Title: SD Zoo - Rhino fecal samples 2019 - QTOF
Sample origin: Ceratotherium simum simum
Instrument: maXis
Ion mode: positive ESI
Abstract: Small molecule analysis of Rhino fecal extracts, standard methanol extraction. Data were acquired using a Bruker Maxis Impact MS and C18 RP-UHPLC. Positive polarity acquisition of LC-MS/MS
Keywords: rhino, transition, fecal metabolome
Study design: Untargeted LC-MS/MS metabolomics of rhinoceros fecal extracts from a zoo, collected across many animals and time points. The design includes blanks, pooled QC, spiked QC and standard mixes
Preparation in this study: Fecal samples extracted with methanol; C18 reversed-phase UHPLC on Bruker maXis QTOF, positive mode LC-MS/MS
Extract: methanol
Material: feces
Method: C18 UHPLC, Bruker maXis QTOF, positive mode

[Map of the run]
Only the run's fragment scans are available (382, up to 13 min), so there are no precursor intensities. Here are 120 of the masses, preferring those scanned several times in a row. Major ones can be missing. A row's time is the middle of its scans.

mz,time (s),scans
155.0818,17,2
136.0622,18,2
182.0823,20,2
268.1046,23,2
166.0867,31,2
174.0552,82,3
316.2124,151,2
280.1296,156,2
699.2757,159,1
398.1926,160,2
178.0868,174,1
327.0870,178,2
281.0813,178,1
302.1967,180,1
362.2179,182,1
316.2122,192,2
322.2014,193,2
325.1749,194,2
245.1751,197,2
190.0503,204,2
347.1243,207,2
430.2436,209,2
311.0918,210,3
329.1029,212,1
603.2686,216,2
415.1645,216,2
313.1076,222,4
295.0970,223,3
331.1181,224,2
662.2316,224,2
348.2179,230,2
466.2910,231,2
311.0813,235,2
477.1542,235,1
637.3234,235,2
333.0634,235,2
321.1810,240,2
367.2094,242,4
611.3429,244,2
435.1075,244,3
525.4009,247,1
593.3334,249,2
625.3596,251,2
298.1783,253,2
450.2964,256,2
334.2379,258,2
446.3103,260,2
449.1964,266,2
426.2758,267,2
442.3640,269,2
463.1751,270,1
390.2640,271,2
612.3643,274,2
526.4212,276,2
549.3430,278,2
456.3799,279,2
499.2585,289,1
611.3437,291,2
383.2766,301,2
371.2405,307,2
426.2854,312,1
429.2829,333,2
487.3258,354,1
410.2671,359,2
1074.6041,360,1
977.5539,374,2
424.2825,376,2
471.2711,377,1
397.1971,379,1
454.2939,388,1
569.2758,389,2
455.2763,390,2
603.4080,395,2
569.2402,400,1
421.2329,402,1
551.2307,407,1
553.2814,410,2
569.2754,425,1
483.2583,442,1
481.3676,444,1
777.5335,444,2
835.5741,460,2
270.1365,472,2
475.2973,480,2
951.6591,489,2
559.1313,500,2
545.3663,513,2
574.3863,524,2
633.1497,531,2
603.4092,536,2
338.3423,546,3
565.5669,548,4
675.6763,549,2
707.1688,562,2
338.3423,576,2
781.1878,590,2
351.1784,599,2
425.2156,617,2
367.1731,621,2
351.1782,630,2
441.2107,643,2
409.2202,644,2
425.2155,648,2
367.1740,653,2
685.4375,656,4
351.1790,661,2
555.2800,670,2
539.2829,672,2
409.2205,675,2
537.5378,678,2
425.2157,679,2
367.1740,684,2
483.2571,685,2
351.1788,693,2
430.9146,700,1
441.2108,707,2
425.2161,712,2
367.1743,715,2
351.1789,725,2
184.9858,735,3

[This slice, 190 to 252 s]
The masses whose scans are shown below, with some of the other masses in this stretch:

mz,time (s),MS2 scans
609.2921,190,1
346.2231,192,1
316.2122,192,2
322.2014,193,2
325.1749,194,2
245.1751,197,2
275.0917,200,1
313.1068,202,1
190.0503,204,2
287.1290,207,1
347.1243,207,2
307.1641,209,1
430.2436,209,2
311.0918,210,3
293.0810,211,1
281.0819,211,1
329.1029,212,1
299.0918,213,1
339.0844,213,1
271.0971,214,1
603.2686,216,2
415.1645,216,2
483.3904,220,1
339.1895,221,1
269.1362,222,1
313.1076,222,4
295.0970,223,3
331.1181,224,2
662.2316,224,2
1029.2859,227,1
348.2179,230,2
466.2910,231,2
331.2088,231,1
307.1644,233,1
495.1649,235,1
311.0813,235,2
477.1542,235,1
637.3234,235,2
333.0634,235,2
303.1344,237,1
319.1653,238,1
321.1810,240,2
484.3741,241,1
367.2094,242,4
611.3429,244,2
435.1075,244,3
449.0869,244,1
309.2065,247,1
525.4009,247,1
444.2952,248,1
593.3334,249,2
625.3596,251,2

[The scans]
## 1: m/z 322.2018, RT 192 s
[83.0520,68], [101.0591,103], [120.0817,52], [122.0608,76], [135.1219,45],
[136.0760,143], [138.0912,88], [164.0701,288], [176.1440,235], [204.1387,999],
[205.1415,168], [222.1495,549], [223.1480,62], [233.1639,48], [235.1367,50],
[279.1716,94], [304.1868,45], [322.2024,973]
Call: Tentative composition C18H28NO4+.
Assigned peaks: 101.0591: C5H9O2+ | 120.0817: C8H10N+ | 122.0608: C7H8NO+ | 136.0760: C8H10NO+ | 138.0912: C8H12NO+ | 164.0701: C9H10NO2+ | 176.1440: C12H18N+ | 204.1387: C13H18NO+ | 222.1495: C13H20NO2+ | 223.1480: C17H19+ | 322.2024: precursor
Chance of each structure for C18H27NO4 [M+H]+: CCCCCCC1=CC(=NOC(=O)CCCOC)C(C)=CC1=O, p=0.12 | not listed, p=0.88

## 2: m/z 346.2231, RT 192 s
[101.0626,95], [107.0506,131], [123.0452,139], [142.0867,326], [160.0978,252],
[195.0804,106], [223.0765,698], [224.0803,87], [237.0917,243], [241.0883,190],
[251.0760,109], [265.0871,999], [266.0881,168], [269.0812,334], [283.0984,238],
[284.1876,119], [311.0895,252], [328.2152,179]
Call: Tentative composition C17H32NO6+. A better scan would help confirm this. Some main peaks are unassigned, so the spectrum may be mixed.

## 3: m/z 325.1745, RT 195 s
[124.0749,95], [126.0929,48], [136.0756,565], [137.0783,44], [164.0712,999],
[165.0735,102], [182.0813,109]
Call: Tentative composition C16H25N2O5+. The call may need more than this one scan.
Assigned peaks: 124.0749: C7H10NO+ | 126.0929: C7H12NO+ | 136.0756: C8H10NO+ | 164.0712: C9H10NO2+ | 182.0813: C9H12NO3+

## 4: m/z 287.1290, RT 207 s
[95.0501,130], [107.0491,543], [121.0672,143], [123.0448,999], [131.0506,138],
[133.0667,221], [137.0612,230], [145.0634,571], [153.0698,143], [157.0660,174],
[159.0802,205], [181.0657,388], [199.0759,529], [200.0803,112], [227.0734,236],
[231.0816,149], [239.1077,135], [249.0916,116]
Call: Tentative composition C17H19O4+.
Assigned peaks: 95.0501: C6H7O+ | 107.0491: C7H7O+ | 123.0448: C7H7O2+ | 131.0506: C9H7O+ | 137.0612: C8H9O2+ | 153.0698: C12H9+ | 157.0660: C11H9O+ | 159.0802: C11H11O+ | 181.0657: C13H9O+ | 199.0759: C13H11O2+ loss of C4H8O2 | 239.1077: C16H15O2+ loss of CH4O2

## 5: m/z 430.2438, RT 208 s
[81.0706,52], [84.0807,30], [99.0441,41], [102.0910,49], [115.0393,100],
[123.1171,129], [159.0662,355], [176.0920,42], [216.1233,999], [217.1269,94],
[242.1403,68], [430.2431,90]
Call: [M+H]+ of C21H35NO8, probably COC(=O)CCC(=O)OCCN1C(C)(C)CC(OC(=O)CCC(=O)OC)CC1(C)C.
Assigned peaks: 81.0706: C6H9+ | 99.0441: C5H7O2+ | 102.0910: C5H12NO+ | 115.0393: C5H7O3+ | 123.1171: C9H15+ | 159.0662: C7H11O4+ | 176.0920: C7H14NO4+ | 216.1233: C10H18NO4+ | 242.1403: C12H20NO4+ | 430.2431: precursor
Chance of each structure for C21H35NO8 [M+H]+: COC(=O)CCC(=O)OCCN1C(C)(C)CC(OC(=O)CCC(=O)OC)CC1(C)C, p=0.78 | not listed, p=0.22

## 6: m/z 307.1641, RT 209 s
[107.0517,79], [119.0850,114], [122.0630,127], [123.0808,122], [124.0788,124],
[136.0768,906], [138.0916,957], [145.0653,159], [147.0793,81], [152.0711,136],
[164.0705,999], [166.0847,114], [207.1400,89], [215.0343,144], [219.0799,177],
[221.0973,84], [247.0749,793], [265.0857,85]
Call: Tentative composition C16H23N2O4+. A better scan would help confirm this.
Assigned peaks: 119.0850: C9H11+ | 123.0808: C8H11O+ | 136.0768: C8H10NO+ | 138.0916: C8H12NO+ | 145.0653: C10H9O+ | 152.0711: C8H10NO2+ | 164.0705: C9H10NO2+ | 207.1400: C13H19O2+

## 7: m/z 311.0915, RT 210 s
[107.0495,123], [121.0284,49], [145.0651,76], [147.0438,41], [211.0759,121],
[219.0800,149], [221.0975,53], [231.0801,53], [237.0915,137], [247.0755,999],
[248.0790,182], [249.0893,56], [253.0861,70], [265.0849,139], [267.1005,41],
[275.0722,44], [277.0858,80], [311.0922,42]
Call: C18H15O5+; most likely C18H14O5 as [M+H]+. No structure assigned.
Assigned peaks: 107.0495: C7H7O+ | 121.0284: C7H5O2+ | 145.0651: C10H9O+ | 147.0438: C9H7O2+ | 211.0759: C14H11O2+ | 219.0800: C16H11O+ loss of C2H4O4 | 221.0975: C16H13O+ loss of C2H2O4 | 231.0801: C17H11O+ loss of CH4O4 | 237.0915: C16H13O2+ loss of C2H2O3 | 247.0755: C17H11O2+ loss of CH2O2 + H2O | 253.0861: C16H13O3+ loss of C2H2O2 | 265.0849: C17H13O3+ loss of CH2O2 | 267.1005: C17H15O3+ loss of CO2 | 275.0722: C18H11O3+ loss of 2 H2O | 311.0922: precursor

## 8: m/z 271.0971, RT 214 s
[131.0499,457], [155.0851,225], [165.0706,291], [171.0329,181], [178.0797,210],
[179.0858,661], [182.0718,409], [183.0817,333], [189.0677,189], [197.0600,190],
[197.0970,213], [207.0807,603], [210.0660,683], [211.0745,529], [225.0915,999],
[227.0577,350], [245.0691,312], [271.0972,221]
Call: C16H15O4+; most likely C16H14O4 as [M+H]+. No structure assigned.
Assigned peaks: 131.0499: C9H7O+ | 155.0851: C12H11+ | 165.0706: C13H9+ | 179.0858: C14H11+ loss of C2H4O4 | 183.0817: C13H11O+ loss of C3H4O3 | 197.0600: C13H9O2+ loss of C3H6O2 | 197.0970: C14H13O+ loss of C2H2O3 | 207.0807: C15H11O+ loss of CH2O2 + H2O | 211.0745: C14H11O2+ loss of C2H4O2 | 225.0915: C15H13O2+ loss of CH2O2 | 271.0972: precursor

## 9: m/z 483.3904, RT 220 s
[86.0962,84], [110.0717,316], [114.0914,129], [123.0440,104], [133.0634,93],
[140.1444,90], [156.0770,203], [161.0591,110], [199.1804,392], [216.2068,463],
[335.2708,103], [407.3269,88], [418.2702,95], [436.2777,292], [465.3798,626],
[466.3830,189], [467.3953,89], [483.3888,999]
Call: Tentative formulas, best first: C26H51N4O4+, score 0.82. Top candidate: [M+H]+ of C26H50N4O4. Assuming C26H51N4O4+: assigned ions: 465.3798 C26H49N4O3+, 407.3269 C24H43N2O3+, 335.2708 C20H35N2O2+, 216.2068 C11H26N3O+, 199.1804 C11H23N2O+, 156.0770 C6H10N3O2+, 140.1444 C9H18N+, 123.0440 C7H7O2+, 114.0914 C6H12NO+, 110.0717 C5H8N3+, 86.0962 C5H12N+. Losses from the precursor: H2O to 465.3798.

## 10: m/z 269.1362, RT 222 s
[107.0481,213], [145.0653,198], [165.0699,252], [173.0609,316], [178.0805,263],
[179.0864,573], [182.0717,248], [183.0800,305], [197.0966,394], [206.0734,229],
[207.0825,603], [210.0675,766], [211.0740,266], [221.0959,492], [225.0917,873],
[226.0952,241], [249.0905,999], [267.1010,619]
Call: Probably not a sample metabolite as such: calcium adduct ion, CaC12H25N2S+.

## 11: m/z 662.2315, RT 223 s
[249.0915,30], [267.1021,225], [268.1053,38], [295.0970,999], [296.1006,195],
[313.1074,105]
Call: Tentative formulas, best first: C28H40NO17+, score 0.56. Top candidate: [M+NH4]+ of C28H36O17. Assuming C28H40NO17+: assigned product ions: 313.1074 C18H17O5+, 295.0970 C18H15O4+, 267.1021 C17H15O3+.

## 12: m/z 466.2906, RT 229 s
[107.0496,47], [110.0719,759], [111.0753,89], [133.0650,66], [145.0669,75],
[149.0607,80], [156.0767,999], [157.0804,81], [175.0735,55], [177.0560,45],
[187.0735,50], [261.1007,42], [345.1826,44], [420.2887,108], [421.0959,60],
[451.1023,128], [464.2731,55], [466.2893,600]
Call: Tentative composition C24H40N3O6+.
Assigned peaks: 107.0496: C7H7O+ | 110.0719: C5H8N3+ | 133.0650: C9H9O+ | 149.0607: C9H9O2+ | 156.0767: C6H10N3O2+ | 177.0560: C10H9O3+ | 420.2887: C23H38N3O4+ loss of CH2O2 | 466.2893: precursor

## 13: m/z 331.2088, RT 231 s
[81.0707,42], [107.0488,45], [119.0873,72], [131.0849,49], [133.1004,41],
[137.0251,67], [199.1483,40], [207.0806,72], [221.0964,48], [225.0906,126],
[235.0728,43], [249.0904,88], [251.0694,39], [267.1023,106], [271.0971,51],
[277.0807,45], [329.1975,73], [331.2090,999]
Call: Fragments with one fitting formula: 81.0707 C6H9+.

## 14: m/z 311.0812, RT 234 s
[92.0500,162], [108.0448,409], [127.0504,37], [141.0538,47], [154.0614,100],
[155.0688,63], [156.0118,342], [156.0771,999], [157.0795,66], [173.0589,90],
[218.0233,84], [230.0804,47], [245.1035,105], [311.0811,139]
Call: [M+H]+ of C12H14N4O4S, probably Sulfadimethoxine, COc1cc(NS(=O)(=O)c2ccc(N)cc2)nc(OC)n1. Likely class: Benzene and substituted derivatives.
Assigned peaks: 92.0500: C6H6N+ | 108.0448: C6H6NO+ | 154.0614: C6H8N3O2+ | 156.0118: C6H6NO2S+ | 156.0771: C6H10N3O2+ | 218.0233: C6H8N3O4S+ loss of C6H7N | 245.1035: C12H13N4O2+ loss of H2O2S | 311.0811: precursor
Chance of each structure for C12H14N4O4S [M+H]+: Sulfadimethoxine, COc1cc(NS(=O)(=O)c2ccc(N)cc2)nc(OC)n1, p=0.79 | sulphamoprine, COc1cc(OC)nc(NS(=O)(=O)c2ccc(N)cc2)n1, p=0.09 | Sulfadoxine, COc1ncnc(NS(=O)(=O)c2ccc(N)cc2)c1OC, p=0.05 | not listed, p=0.07

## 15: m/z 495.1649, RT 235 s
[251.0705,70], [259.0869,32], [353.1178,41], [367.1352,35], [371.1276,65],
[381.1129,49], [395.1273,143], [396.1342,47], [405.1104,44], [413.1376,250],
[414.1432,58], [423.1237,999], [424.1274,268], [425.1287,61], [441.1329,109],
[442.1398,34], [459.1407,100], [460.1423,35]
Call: Tentative composition C27H27O9+.
Assigned peaks: 251.0705: C16H11O3+ | 353.1178: C24H17O3+ | 371.1276: C24H19O4+ | 381.1129: C25H17O4+ | 395.1273: C26H19O4+ | 405.1104: C27H17O4+ | 413.1376: C26H21O5+ | 423.1237: C27H19O5+ | 441.1329: C27H21O6+ loss of 3 H2O

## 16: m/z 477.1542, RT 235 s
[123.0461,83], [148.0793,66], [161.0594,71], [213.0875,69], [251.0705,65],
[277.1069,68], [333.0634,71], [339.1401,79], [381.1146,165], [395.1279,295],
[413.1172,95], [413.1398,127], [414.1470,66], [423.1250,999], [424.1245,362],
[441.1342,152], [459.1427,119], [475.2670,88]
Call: Tentative composition C27H25O8+.
Assigned peaks: 161.0594: C10H9O2+ | 251.0705: C16H11O3+ | 277.1069: C15H17O5+ | 333.0634: C16H13O8+ | 339.1401: C24H19O2+ | 381.1146: C25H17O4+ | 395.1279: C26H19O4+ | 413.1398: C26H21O5+ loss of CH2O2 + H2O | 423.1250: C27H19O5+ loss of 3 H2O | 441.1342: C27H21O6+ loss of 2 H2O | 459.1427: C27H23O7+ loss of H2O

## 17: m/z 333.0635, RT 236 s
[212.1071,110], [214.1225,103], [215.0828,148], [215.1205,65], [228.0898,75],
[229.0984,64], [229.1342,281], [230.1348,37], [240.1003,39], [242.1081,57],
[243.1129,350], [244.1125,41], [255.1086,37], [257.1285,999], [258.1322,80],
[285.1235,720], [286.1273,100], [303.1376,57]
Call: Elutes with scan 14, and together they fit one molecule, C12H14N4O4S, as [M+H]+ there and [M+Na]+ here. So this ion is probably C12H14N4NaO4S+.

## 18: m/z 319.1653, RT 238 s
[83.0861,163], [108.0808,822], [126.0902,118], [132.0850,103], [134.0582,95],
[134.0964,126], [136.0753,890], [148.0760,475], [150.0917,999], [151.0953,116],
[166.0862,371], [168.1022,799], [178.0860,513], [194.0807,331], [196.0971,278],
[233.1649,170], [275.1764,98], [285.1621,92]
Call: Tentative composition C17H23N2O4+.
Assigned peaks: 83.0861: C6H11+ | 108.0808: C7H10N+ | 134.0964: C9H12N+ | 136.0753: C8H10NO+ | 148.0760: C9H10NO+ | 150.0917: C9H12NO+ | 166.0862: C9H12NO2+ | 168.1022: C9H14NO2+ | 178.0860: C10H12NO2+ | 194.0807: C10H12NO3+ | 196.0971: C10H14NO3+ | 233.1649: C14H21N2O+ loss of C3H2O3 | 275.1764: C16H23N2O2+ loss of CO2

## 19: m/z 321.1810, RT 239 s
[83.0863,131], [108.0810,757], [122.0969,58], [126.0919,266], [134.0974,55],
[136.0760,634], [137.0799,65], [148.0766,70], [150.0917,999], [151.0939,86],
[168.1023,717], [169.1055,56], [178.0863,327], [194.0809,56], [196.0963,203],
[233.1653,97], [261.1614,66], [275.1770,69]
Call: C17H25N2O4+; most likely C17H24N2O4 as [M+H]+. No structure assigned. A better scan would help confirm this.
Assigned peaks: 83.0863: C6H11+ | 108.0810: C7H10N+ | 122.0969: C8H12N+ | 126.0919: C7H12NO+ | 134.0974: C9H12N+ | 136.0760: C8H10NO+ | 148.0766: C9H10NO+ | 150.0917: C9H12NO+ | 168.1023: C9H14NO2+ | 178.0863: C10H12NO2+ | 194.0809: C10H12NO3+ | 196.0963: C10H14NO3+ | 233.1653: C14H21N2O+ loss of C3H4O3 | 261.1614: C15H21N2O2+ loss of C2H4O2 | 275.1770: C16H23N2O2+ loss of CH2O2

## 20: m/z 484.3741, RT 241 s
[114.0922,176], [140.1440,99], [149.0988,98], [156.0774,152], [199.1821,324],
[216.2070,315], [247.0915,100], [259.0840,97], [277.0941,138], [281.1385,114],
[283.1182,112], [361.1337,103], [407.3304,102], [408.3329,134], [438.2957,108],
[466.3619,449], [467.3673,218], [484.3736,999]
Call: Tentative formulas, best first: C26H50N3O5+, score 0.59. Top candidate: [M+H]+ of C26H49N3O5. Assuming C26H50N3O5+: assigned product ions: 466.3619 C26H48N3O4+, 407.3304 C24H43N2O3+, 216.2070 C11H26N3O+, 199.1821 C11H23N2O+, 156.0774 C6H10N3O2+, 140.1440 C9H18N+, 114.0922 C6H12NO+. Losses from the precursor: H2O to 466.3619.

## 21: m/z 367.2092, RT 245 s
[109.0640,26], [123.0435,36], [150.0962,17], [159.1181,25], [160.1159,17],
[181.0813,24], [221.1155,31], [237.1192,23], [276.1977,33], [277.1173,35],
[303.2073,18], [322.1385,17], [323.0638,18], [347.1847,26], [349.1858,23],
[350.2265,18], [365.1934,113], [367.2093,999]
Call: Tentative composition C18H32NaO6+. A better scan would help confirm this.

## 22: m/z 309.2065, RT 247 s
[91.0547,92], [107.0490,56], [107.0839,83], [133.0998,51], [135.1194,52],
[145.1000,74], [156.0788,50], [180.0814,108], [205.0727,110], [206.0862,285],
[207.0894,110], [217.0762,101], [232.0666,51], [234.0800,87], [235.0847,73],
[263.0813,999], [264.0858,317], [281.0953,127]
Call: Tentative composition C18H29O4+. A better scan would help confirm this. Some main peaks are unassigned, so the spectrum may be mixed.

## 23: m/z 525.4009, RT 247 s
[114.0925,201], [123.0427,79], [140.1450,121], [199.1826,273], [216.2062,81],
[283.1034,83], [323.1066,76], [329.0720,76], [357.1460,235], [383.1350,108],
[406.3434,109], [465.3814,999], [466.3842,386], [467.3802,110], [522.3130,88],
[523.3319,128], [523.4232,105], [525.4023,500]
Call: Losses from the precursor: C2H4O2 to 465.3814. Fragments with one fitting formula: 140.1450 C9H18N+, 114.0925 C6H12NO+.

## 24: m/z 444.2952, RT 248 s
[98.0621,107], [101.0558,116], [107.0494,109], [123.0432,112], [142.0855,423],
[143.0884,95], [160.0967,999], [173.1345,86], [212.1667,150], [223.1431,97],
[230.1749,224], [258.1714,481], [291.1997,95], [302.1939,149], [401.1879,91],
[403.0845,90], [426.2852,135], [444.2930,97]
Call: Tentative composition C23H42NO7+. A better scan would help confirm this.
Assigned peaks: 107.0494: C7H7O+ | 123.0432: C7H7O2+ | 142.0855: C7H12NO2+ | 160.0967: C7H14NO3+ | 212.1667: C12H22NO2+ | 230.1749: C12H24NO3+ | 258.1714: C13H24NO4+ | 426.2852: C23H40NO6+ loss of H2O | 444.2930: precursor

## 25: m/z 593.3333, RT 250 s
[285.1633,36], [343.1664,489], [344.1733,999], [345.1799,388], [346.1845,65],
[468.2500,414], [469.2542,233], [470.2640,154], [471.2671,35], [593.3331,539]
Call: C33H45N4O6+; most likely C33H44N4O6 as [M+H]+. No structure assigned.
Assigned peaks: 343.1664: C19H23N2O4+ | 468.2500: C26H34N3O5+ | 470.2640: C26H36N3O5+ | 593.3331: precursor
Chance of each structure for C33H44N4O6 [M+H]+: CCC1=C(C)C(=O)NC1CC1=NC(=Cc2[nH]c(CC3NC(=O)C(CC)C3C)c(C)c2CCC(=O)O)C(CCC(=O)O)=C1C (in silico), p=0.12 | CCC=C(C)C(Cc1[nH]c(C=C2N=C(CC3NC(=O)C(C)=C3CC)C(C)=C2CCC(=O)O)c(CCC(=O)O)c1C)NC=O, p=0.04 | not listed, p=0.84

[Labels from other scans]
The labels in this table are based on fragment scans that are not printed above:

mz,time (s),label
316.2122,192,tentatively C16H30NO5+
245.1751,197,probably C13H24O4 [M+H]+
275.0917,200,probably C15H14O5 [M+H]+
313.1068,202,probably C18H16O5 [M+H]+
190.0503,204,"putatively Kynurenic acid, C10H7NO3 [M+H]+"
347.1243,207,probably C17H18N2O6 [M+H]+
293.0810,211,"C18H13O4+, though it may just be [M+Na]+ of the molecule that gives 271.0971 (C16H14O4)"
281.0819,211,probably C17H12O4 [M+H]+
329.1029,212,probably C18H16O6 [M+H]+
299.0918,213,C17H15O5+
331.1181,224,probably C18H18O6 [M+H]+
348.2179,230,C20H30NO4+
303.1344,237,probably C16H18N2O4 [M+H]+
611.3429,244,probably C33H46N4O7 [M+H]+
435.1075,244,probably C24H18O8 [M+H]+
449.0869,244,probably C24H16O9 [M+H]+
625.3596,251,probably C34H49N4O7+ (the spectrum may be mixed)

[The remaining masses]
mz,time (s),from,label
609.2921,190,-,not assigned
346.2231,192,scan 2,tentatively C17H32NO6+ (the spectrum may be mixed)
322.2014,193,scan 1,tentatively C18H28NO4+
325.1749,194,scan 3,tentatively C16H25N2O5+
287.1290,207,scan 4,tentatively C17H19O4+
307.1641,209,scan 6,tentatively C16H23N2O4+
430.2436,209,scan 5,"likely COC(=O)CCC(=O)OCCN1C(C)(C)CC(OC(=O)CCC(=O)OC)CC1(C)C, C21H35NO8 [M+H]+, usually a lab contaminant"
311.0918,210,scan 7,probably C18H14O5 [M+H]+
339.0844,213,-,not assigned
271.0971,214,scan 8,probably C16H14O4 [M+H]+
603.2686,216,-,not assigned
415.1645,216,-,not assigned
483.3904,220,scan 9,not assigned
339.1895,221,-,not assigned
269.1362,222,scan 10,probably a calcium adduct ion
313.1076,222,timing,probably [M+H-H2O]+ of the molecule that gives 331.1181 (C18H18O6)
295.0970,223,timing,probably [M+H-2H2O]+ of the molecule that gives 331.1181 (C18H18O6)
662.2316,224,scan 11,not assigned
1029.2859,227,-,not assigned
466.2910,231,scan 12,tentatively C24H40N3O6+
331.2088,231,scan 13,not assigned
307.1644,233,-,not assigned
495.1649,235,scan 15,tentatively C27H27O9+
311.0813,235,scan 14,"likely Sulfadimethoxine, C12H14N4O4S [M+H]+, often an added standard"
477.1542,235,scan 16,tentatively C27H25O8+
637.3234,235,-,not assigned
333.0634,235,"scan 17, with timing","probably [M+Na]+ of the molecule that gives 311.0813 (likely Sulfadimethoxine), often an added standard"
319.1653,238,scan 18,tentatively C17H23N2O4+
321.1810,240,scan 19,probably C17H24N2O4 [M+H]+
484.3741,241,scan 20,not assigned
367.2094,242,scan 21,tentatively C18H32NaO6+
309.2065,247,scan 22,tentatively C18H29O4+ (the spectrum may be mixed)
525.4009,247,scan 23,not assigned
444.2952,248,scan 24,tentatively C23H42NO7+
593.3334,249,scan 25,probably C33H44N4O6 [M+H]+

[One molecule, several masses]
- At 224 s, 3 masses probably come from one molecule, C18H18O6: 331.1181 [M+H]+, 313.1076 [M+H-H2O]+ and 295.0970 [M+H-2H2O]+.
- At 235 s, 2 masses probably come from one molecule, likely Sulfadimethoxine (C12H14N4O4S), often an added standard: 311.0813 [M+H]+ and 333.0634 [M+Na]+.